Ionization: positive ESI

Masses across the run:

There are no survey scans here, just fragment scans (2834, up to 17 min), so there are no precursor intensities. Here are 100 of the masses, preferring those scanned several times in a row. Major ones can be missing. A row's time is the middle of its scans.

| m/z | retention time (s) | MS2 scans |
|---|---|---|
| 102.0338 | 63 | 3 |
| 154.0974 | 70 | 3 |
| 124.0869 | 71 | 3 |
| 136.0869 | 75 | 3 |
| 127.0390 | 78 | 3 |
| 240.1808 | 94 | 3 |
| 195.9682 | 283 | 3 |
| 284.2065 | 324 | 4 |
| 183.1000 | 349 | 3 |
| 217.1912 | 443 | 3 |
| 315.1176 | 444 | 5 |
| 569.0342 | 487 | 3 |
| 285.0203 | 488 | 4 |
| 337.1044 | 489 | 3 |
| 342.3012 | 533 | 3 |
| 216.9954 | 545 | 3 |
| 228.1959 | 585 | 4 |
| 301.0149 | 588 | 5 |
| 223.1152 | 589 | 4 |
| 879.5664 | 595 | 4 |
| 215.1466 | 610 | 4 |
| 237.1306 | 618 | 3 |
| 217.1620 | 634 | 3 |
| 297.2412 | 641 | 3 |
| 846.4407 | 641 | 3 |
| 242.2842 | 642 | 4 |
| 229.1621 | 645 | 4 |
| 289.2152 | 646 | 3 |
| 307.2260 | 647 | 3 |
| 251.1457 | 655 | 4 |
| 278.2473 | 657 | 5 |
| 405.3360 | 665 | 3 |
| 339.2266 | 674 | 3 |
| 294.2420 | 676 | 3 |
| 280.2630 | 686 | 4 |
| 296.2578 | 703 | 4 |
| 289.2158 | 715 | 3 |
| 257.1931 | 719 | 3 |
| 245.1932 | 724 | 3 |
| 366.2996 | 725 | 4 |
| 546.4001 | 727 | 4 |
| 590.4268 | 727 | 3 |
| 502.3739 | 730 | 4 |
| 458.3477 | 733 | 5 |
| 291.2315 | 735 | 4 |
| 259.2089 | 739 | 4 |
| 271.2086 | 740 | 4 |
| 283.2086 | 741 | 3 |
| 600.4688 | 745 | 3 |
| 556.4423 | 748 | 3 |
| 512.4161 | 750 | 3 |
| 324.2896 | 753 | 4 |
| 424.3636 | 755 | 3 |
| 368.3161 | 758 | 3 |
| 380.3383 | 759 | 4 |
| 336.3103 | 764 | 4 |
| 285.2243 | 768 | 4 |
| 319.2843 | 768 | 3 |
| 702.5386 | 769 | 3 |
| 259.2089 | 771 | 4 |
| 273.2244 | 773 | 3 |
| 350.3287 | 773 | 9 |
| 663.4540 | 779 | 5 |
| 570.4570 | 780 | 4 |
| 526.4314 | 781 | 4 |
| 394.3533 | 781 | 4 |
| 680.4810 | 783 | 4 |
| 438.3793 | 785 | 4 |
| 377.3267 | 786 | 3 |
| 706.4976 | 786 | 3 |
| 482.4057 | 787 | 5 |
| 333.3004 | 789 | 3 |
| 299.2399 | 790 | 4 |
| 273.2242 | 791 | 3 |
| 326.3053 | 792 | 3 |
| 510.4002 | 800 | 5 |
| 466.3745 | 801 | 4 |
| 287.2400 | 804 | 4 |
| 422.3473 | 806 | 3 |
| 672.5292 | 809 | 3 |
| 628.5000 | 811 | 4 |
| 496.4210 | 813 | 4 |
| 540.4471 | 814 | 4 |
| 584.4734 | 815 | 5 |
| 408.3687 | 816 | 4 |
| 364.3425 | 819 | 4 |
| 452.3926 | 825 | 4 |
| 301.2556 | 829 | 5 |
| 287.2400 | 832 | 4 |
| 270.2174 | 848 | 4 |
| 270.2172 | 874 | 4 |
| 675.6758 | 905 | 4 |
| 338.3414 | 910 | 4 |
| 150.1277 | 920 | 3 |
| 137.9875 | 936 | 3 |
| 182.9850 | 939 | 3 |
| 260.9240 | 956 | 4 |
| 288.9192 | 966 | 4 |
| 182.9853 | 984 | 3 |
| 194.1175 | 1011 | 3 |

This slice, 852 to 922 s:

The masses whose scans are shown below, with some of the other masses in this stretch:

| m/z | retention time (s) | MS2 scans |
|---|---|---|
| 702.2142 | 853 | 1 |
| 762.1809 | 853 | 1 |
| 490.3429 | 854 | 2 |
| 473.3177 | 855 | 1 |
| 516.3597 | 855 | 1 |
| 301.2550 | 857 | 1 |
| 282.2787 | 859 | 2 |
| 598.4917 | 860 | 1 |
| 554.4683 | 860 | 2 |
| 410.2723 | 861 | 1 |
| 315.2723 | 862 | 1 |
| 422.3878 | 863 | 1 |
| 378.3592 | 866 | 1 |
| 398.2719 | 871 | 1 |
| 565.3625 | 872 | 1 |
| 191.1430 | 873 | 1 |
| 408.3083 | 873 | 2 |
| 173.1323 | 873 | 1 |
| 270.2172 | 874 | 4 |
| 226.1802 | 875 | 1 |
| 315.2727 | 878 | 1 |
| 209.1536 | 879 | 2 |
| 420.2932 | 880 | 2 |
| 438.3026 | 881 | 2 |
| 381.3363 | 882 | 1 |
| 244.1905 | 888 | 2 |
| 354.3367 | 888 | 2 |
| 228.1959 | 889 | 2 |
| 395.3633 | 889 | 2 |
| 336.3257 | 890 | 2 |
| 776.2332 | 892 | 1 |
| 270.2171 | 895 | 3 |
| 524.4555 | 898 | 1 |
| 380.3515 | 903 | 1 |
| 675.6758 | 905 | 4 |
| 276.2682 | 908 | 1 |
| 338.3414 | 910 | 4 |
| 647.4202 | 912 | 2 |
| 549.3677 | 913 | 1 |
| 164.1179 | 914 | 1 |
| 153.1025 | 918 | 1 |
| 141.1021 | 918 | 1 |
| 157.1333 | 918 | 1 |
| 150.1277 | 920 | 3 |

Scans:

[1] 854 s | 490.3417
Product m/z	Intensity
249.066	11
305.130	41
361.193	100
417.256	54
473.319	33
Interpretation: Tentative composition C29H49NO3P+. Likely class: Benzene and substituted derivatives.
Peaks: 249.066 C13H14O3P+; 305.130 C17H22O3P+; 361.193 C21H30O3P+; 417.256 C25H38O3P+ (loss of C4H11N); 473.319 C29H46O3P+ (loss of NH3)

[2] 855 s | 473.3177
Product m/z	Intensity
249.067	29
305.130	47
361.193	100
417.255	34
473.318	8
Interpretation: Likely formula C29H45O3P ([M+H]+, ion C29H46O3P+). Likely class: Benzene and substituted derivatives.
Peaks: 249.067 C13H14O3P+; 305.130 C17H22O3P+; 361.193 C21H30O3P+; 417.255 C25H38O3P+ (loss of C4H8); 473.318 precursor
Ranked candidates for C29H45O3P [M+H]+: 0.25 CC(C)(C)c1ccc(OP(C)(=O)Oc2ccc(C(C)(C)C)cc2C(C)(C)C)c(C(C)(C)C)c1; 0.14 bis(2,4-ditert-butylphenyl) methyl phosphite, COP(Oc1ccc(C(C)(C)C)cc1C(C)(C)C)Oc1ccc(C(C)(C)C)cc1C(C)(C)C; 0.11 Cc1cc(C(C)(C)C)c(OP(O)Oc2ccc(C(C)(C)C)cc2C(C)(C)C)c(C(C)(C)C)c1; 0.50 other

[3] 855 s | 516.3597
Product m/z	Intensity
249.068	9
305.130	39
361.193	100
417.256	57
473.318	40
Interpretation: Candidate ion formulas, none certain: C31H51NO3P+, score 0.14. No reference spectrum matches.

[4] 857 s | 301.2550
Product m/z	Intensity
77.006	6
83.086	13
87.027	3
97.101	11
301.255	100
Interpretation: Tentative composition C18H37OS+.
Peaks: 77.006 C2H5OS+; 83.086 C6H11+; 87.027 C4H7S+; 97.101 C7H13+; 301.255 precursor
Ranked candidates for C18H36OS [M+H]+: 0.20 4-methyl-2-octylsulfinyl-1-propan-2-ylcyclohexane, CCCCCCCCS(=O)C1CC(C)CCC1C(C)C; 0.80 other

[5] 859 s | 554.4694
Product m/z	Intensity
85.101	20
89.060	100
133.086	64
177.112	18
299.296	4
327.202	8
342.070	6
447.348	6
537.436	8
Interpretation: Low-mass fragments fit 89.060 C4H9O2+, 85.101 C6H13+. Often a marker: 89.060 (polyethylene glycol unit); isomers are possible. No confident formula. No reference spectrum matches.

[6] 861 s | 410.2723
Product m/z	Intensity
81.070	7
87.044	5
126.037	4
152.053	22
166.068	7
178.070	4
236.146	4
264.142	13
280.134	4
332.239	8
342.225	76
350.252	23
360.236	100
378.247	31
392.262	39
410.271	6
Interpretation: Likely formula C23H39NO3S ([M+H]+, ion C23H40NO3S+).
Peaks: 81.070 C6H9+; 87.044 C4H7O2+; 126.037 C6H8NS+; 152.053 C8H10NS+; 166.068 C9H12NS+; 178.070 C10H12NS+; 236.146 C14H22NS+; 264.142 C15H22NOS+; 332.239 C21H34NS+ (loss of C2H6O3); 342.225 C22H32NS+; 350.252 C21H36NOS+ (loss of C2H4O2); 360.236 C22H34NOS+; 378.247 C22H36NO2S+ (loss of CH4O); 392.262 C23H38NO2S+ (loss of H2O); 410.271 precursor

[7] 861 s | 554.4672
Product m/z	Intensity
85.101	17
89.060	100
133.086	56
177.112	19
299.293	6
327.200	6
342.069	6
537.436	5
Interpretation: Low-mass fragments fit 89.060 C4H9O2+, 85.101 C6H13+. Often a marker: 89.060 (polyethylene glycol unit); isomers are possible. No confident formula. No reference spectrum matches.

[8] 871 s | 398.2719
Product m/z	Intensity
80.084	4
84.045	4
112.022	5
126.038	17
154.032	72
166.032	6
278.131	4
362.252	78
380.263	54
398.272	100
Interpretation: Tentative composition C22H40NO3S+.
Peaks: 84.045 C4H6NO+; 112.022 C5H6NS+; 126.038 C6H8NS+; 154.032 C7H8NOS+; 166.032 C8H8NOS+; 362.252 C22H36NOS+ (loss of 2 H2O); 380.263 C22H38NO2S+ (loss of H2O); 398.272 precursor
Ranked candidates for C22H39NO3S [M+H]+: 0.26 CCCCCC(O)C=CC1C(O)CC2CC(CCSCC(=O)N(C)C)CC21; 0.08 CCCCCC(O)C=CC1C(O)CC2SC(CCCCC(=O)N(C)C)CC21; 0.66 other

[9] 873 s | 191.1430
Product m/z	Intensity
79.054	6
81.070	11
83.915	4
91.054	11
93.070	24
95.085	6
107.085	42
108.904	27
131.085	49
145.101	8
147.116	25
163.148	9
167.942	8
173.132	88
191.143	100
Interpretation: The ion is C13H19O+.
Peaks: 79.054 C6H7+; 81.070 C6H9+; 91.054 C7H7+; 93.070 C7H9+ (loss of C6H10O); 95.085 C7H11+ (loss of C6H8O); 107.085 C8H11+ (loss of C5H8O); 131.085 C10H11+ (loss of C3H8O); 145.101 C11H13+ (loss of C2H6O); 147.116 C11H15+ (loss of C2H4O); 163.148 C12H19+ (loss of CO); 173.132 C13H17+ (loss of H2O); 191.143 precursor

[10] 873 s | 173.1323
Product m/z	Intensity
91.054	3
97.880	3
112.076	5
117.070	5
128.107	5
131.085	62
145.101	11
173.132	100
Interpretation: The ion is C13H17+.
Peaks: 91.054 C7H7+ (loss of C6H10); 117.070 C9H9+ (loss of C4H8); 131.085 C10H11+ (loss of C3H6); 145.101 C11H13+ (loss of C2H4); 173.132 precursor

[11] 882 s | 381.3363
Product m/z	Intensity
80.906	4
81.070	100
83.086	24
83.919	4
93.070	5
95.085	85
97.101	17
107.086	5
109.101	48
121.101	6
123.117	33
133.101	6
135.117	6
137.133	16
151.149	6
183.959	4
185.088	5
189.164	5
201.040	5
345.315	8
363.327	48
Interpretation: Tentatively the lipid FA 24:1;O2 (C24H46O4, [M+H-H2O]+).
Peaks: 81.070 C6H9+; 83.086 C6H11+; 93.070 C7H9+; 95.085 C7H11+; 97.101 C7H13+; 107.086 C8H11+; 109.101 C8H13+; 121.101 C9H13+; 123.117 C9H15+; 133.101 C10H13+; 135.117 C10H15+; 137.133 C10H17+; 151.149 C11H19+; 189.164 C14H21+; 345.315 C24H41O+ (loss of 2 H2O); 363.327 C24H43O2+ (loss of H2O)

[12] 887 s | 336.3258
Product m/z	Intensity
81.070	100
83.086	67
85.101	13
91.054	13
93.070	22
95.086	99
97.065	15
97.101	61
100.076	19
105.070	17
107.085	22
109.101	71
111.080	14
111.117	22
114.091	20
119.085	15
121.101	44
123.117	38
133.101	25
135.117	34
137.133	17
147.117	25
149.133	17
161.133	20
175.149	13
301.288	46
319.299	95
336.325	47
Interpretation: The ion is C22H42NO+.
Peaks: 81.070 C6H9+; 83.086 C6H11+; 85.101 C6H13+; 91.054 C7H7+; 93.070 C7H9+; 95.086 C7H11+; 97.065 C6H9O+; 97.101 C7H13+; 100.076 C5H10NO+; 105.070 C8H9+; 107.085 C8H11+; 109.101 C8H13+; 111.080 C7H11O+; 111.117 C8H15+; 114.091 C6H12NO+; 119.085 C9H11+; 121.101 C9H13+; 123.117 C9H15+; 133.101 C10H13+; 135.117 C10H15+; 137.133 C10H17+; 147.117 C11H15+; 149.133 C11H17+; 161.133 C12H17+; 175.149 C13H19+; 301.288 C22H37+ (loss of H2O + NH3); 319.299 C22H39O+ (loss of NH3); 336.325 precursor

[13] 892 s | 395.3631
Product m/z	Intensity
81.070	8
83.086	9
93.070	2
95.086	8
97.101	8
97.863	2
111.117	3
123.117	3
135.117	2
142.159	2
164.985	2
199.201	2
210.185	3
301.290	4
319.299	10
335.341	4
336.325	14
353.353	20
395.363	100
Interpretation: The ion is C24H47N2O2+.
Peaks: 81.070 C6H9+; 83.086 C6H11+; 93.070 C7H9+; 95.086 C7H11+; 97.101 C7H13+; 111.117 C8H15+; 123.117 C9H15+; 135.117 C10H15+; 142.159 C9H20N+; 210.185 C13H24NO+; 301.290 C22H37+; 319.299 C22H39O+ (loss of C2H8N2O); 335.341 C22H43N2+ (loss of C2H4O2); 336.325 C22H42NO+ (loss of C2H5NO); 353.353 C22H45N2O+ (loss of C2H2O); 395.363 precursor

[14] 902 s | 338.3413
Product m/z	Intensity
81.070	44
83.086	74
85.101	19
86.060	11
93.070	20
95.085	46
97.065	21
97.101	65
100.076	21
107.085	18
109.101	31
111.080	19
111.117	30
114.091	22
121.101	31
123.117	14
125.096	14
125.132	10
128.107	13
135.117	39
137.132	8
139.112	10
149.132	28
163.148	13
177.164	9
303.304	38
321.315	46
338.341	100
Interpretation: The ion is C22H44NO+. Likely class: Fatty Acyls.
Peaks: 81.070 C6H9+; 83.086 C6H11+; 85.101 C6H13+; 86.060 C4H8NO+; 93.070 C7H9+; 95.085 C7H11+; 97.065 C6H9O+; 97.101 C7H13+; 100.076 C5H10NO+; 107.085 C8H11+; 109.101 C8H13+; 111.080 C7H11O+; 111.117 C8H15+; 114.091 C6H12NO+; 121.101 C9H13+; 123.117 C9H15+; 125.096 C8H13O+; 125.132 C9H17+; 128.107 C7H14NO+; 135.117 C10H15+; 137.132 C10H17+; 139.112 C9H15O+; 149.132 C11H17+; 163.148 C12H19+; 177.164 C13H21+; 303.304 C22H39+ (loss of H2O + NH3); 321.315 C22H41O+ (loss of NH3); 338.341 precursor

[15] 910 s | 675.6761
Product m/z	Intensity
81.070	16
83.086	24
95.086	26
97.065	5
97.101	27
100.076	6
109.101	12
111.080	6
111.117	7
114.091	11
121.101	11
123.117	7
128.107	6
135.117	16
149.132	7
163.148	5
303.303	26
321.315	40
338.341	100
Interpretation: The ion is C44H87N2O2+. Likely class: Fatty Acyls.
Peaks: 81.070 C6H9+; 83.086 C6H11+; 95.086 C7H11+; 97.065 C6H9O+; 97.101 C7H13+; 100.076 C5H10NO+; 109.101 C8H13+; 111.080 C7H11O+; 111.117 C8H15+; 114.091 C6H12NO+; 121.101 C9H13+; 123.117 C9H15+; 128.107 C7H14NO+; 135.117 C10H15+; 149.132 C11H17+; 163.148 C12H19+; 303.303 C22H39+; 321.315 C22H41O+; 338.341 C22H44NO+

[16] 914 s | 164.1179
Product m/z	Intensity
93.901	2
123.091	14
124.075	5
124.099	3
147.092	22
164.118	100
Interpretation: The ion is C9H14N3+.
Peaks: 123.091 C7H11N2+ (loss of C2H3N); 147.092 C9H11N2+ (loss of NH3); 164.118 precursor

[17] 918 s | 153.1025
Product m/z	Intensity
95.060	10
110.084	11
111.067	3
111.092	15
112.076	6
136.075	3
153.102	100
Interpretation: The ion is C8H13N2O+.
Peaks: 95.060 C5H7N2+ (loss of C3H6O); 111.092 C6H11N2+ (loss of C2H2O); 112.076 C6H10NO+ (loss of C2H3N); 136.075 C8H10NO+ (loss of NH3); 153.102 precursor

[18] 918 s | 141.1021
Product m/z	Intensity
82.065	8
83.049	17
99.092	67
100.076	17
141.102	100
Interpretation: Likely formula C7H12N2O ([M+H]+, ion C7H13N2O+).
Peaks: 82.065 C5H8N+ (loss of C2H5NO); 83.049 C5H7O+ (loss of C2H6N2); 99.092 C5H11N2+ (loss of C2H2O); 100.076 C5H10NO+ (loss of C2H3N); 141.102 precursor

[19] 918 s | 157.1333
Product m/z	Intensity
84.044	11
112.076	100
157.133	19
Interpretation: Likely formula C8H16N2O ([M+H]+, ion C8H17N2O+).
Peaks: 84.044 C4H6NO+ (loss of C4H11N); 112.076 C6H10NO+ (loss of C2H7N); 157.133 precursor
Ranked candidates for C8H16N2O [M+H]+: 0.40 N-[3-(dimethylamino)propyl]prop-2-enamide, C=CC(=O)NCCCN(C)C; 0.60 other

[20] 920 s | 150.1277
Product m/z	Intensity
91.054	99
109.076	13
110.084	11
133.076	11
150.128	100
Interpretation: The ion is C10H16N+. Likely class: Benzene and substituted derivatives.
Peaks: 91.054 C7H7+ (loss of C3H9N); 150.128 precursor

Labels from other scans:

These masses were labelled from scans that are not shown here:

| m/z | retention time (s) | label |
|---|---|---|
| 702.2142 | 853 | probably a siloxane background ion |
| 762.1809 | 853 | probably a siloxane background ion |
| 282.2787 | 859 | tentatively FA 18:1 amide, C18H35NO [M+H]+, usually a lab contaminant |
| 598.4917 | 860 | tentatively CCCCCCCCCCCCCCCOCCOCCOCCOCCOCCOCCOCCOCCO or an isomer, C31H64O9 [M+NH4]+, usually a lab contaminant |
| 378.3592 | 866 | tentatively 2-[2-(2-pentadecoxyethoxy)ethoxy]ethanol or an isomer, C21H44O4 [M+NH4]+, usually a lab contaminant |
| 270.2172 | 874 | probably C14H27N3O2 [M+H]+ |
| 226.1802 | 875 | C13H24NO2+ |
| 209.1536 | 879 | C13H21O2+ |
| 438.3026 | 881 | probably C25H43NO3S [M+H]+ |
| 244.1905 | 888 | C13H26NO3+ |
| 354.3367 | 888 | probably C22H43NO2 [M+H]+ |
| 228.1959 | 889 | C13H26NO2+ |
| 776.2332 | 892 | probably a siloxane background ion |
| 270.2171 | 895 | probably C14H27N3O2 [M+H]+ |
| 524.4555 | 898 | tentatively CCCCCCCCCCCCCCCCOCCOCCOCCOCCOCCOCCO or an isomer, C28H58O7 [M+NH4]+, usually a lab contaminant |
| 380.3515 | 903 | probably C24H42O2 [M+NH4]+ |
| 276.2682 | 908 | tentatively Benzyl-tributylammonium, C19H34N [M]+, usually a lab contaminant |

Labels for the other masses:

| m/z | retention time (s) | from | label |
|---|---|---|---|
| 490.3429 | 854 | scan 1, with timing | probably [M+NH4]+ of the molecule that gives 473.3177 (C29H45O3P) |
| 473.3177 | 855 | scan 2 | probably C29H45O3P [M+H]+ |
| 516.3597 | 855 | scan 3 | no label |
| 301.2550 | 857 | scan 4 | tentatively C18H37OS+ |
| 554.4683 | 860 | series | probably an ethoxylated polymer, one of a series with steps of C2H4O |
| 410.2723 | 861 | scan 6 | probably C23H39NO3S [M+H]+ |
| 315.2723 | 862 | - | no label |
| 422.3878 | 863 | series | probably an ethoxylated polymer, one of a series with steps of C2H4O |
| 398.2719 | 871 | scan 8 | tentatively C22H40NO3S+ |
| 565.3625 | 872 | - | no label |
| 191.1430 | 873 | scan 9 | C13H19O+ |
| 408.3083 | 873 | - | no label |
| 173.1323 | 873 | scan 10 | C13H17+ |
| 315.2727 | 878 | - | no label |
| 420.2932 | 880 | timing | probably [M+H-H2O]+ of the molecule that gives 438.3026 (C25H43NO3S) |
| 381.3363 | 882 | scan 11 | tentatively FA 24:1;O2, C24H46O4 [M+H-H2O]+ |
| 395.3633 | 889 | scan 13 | C24H47N2O2+ |
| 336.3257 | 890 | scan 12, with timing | probably [M+H-H2O]+ of the molecule that gives 354.3367 (C22H43NO2) |
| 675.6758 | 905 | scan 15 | C44H87N2O2+ |
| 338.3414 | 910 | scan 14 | C22H44NO+ |
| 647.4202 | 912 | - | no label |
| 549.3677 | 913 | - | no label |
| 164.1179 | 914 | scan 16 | C9H14N3+ |
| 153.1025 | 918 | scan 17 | C8H13N2O+ |
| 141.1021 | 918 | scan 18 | probably C7H12N2O [M+H]+ |
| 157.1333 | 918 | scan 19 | probably C8H16N2O [M+H]+ |
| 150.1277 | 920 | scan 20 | C10H16N+ |

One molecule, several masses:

- At 855 s, 2 masses probably come from one molecule, C29H45O3P: 473.3177 [M+H]+ and 490.3429 [M+NH4]+.
- At 881 s, 2 masses probably come from one molecule, C25H43NO3S: 438.3026 [M+H]+ and 420.2932 [M+H-H2O]+.
- At 888 s, 2 masses probably come from one molecule, C22H43NO2: 354.3367 [M+H]+ and 336.3257 [M+H-H2O]+.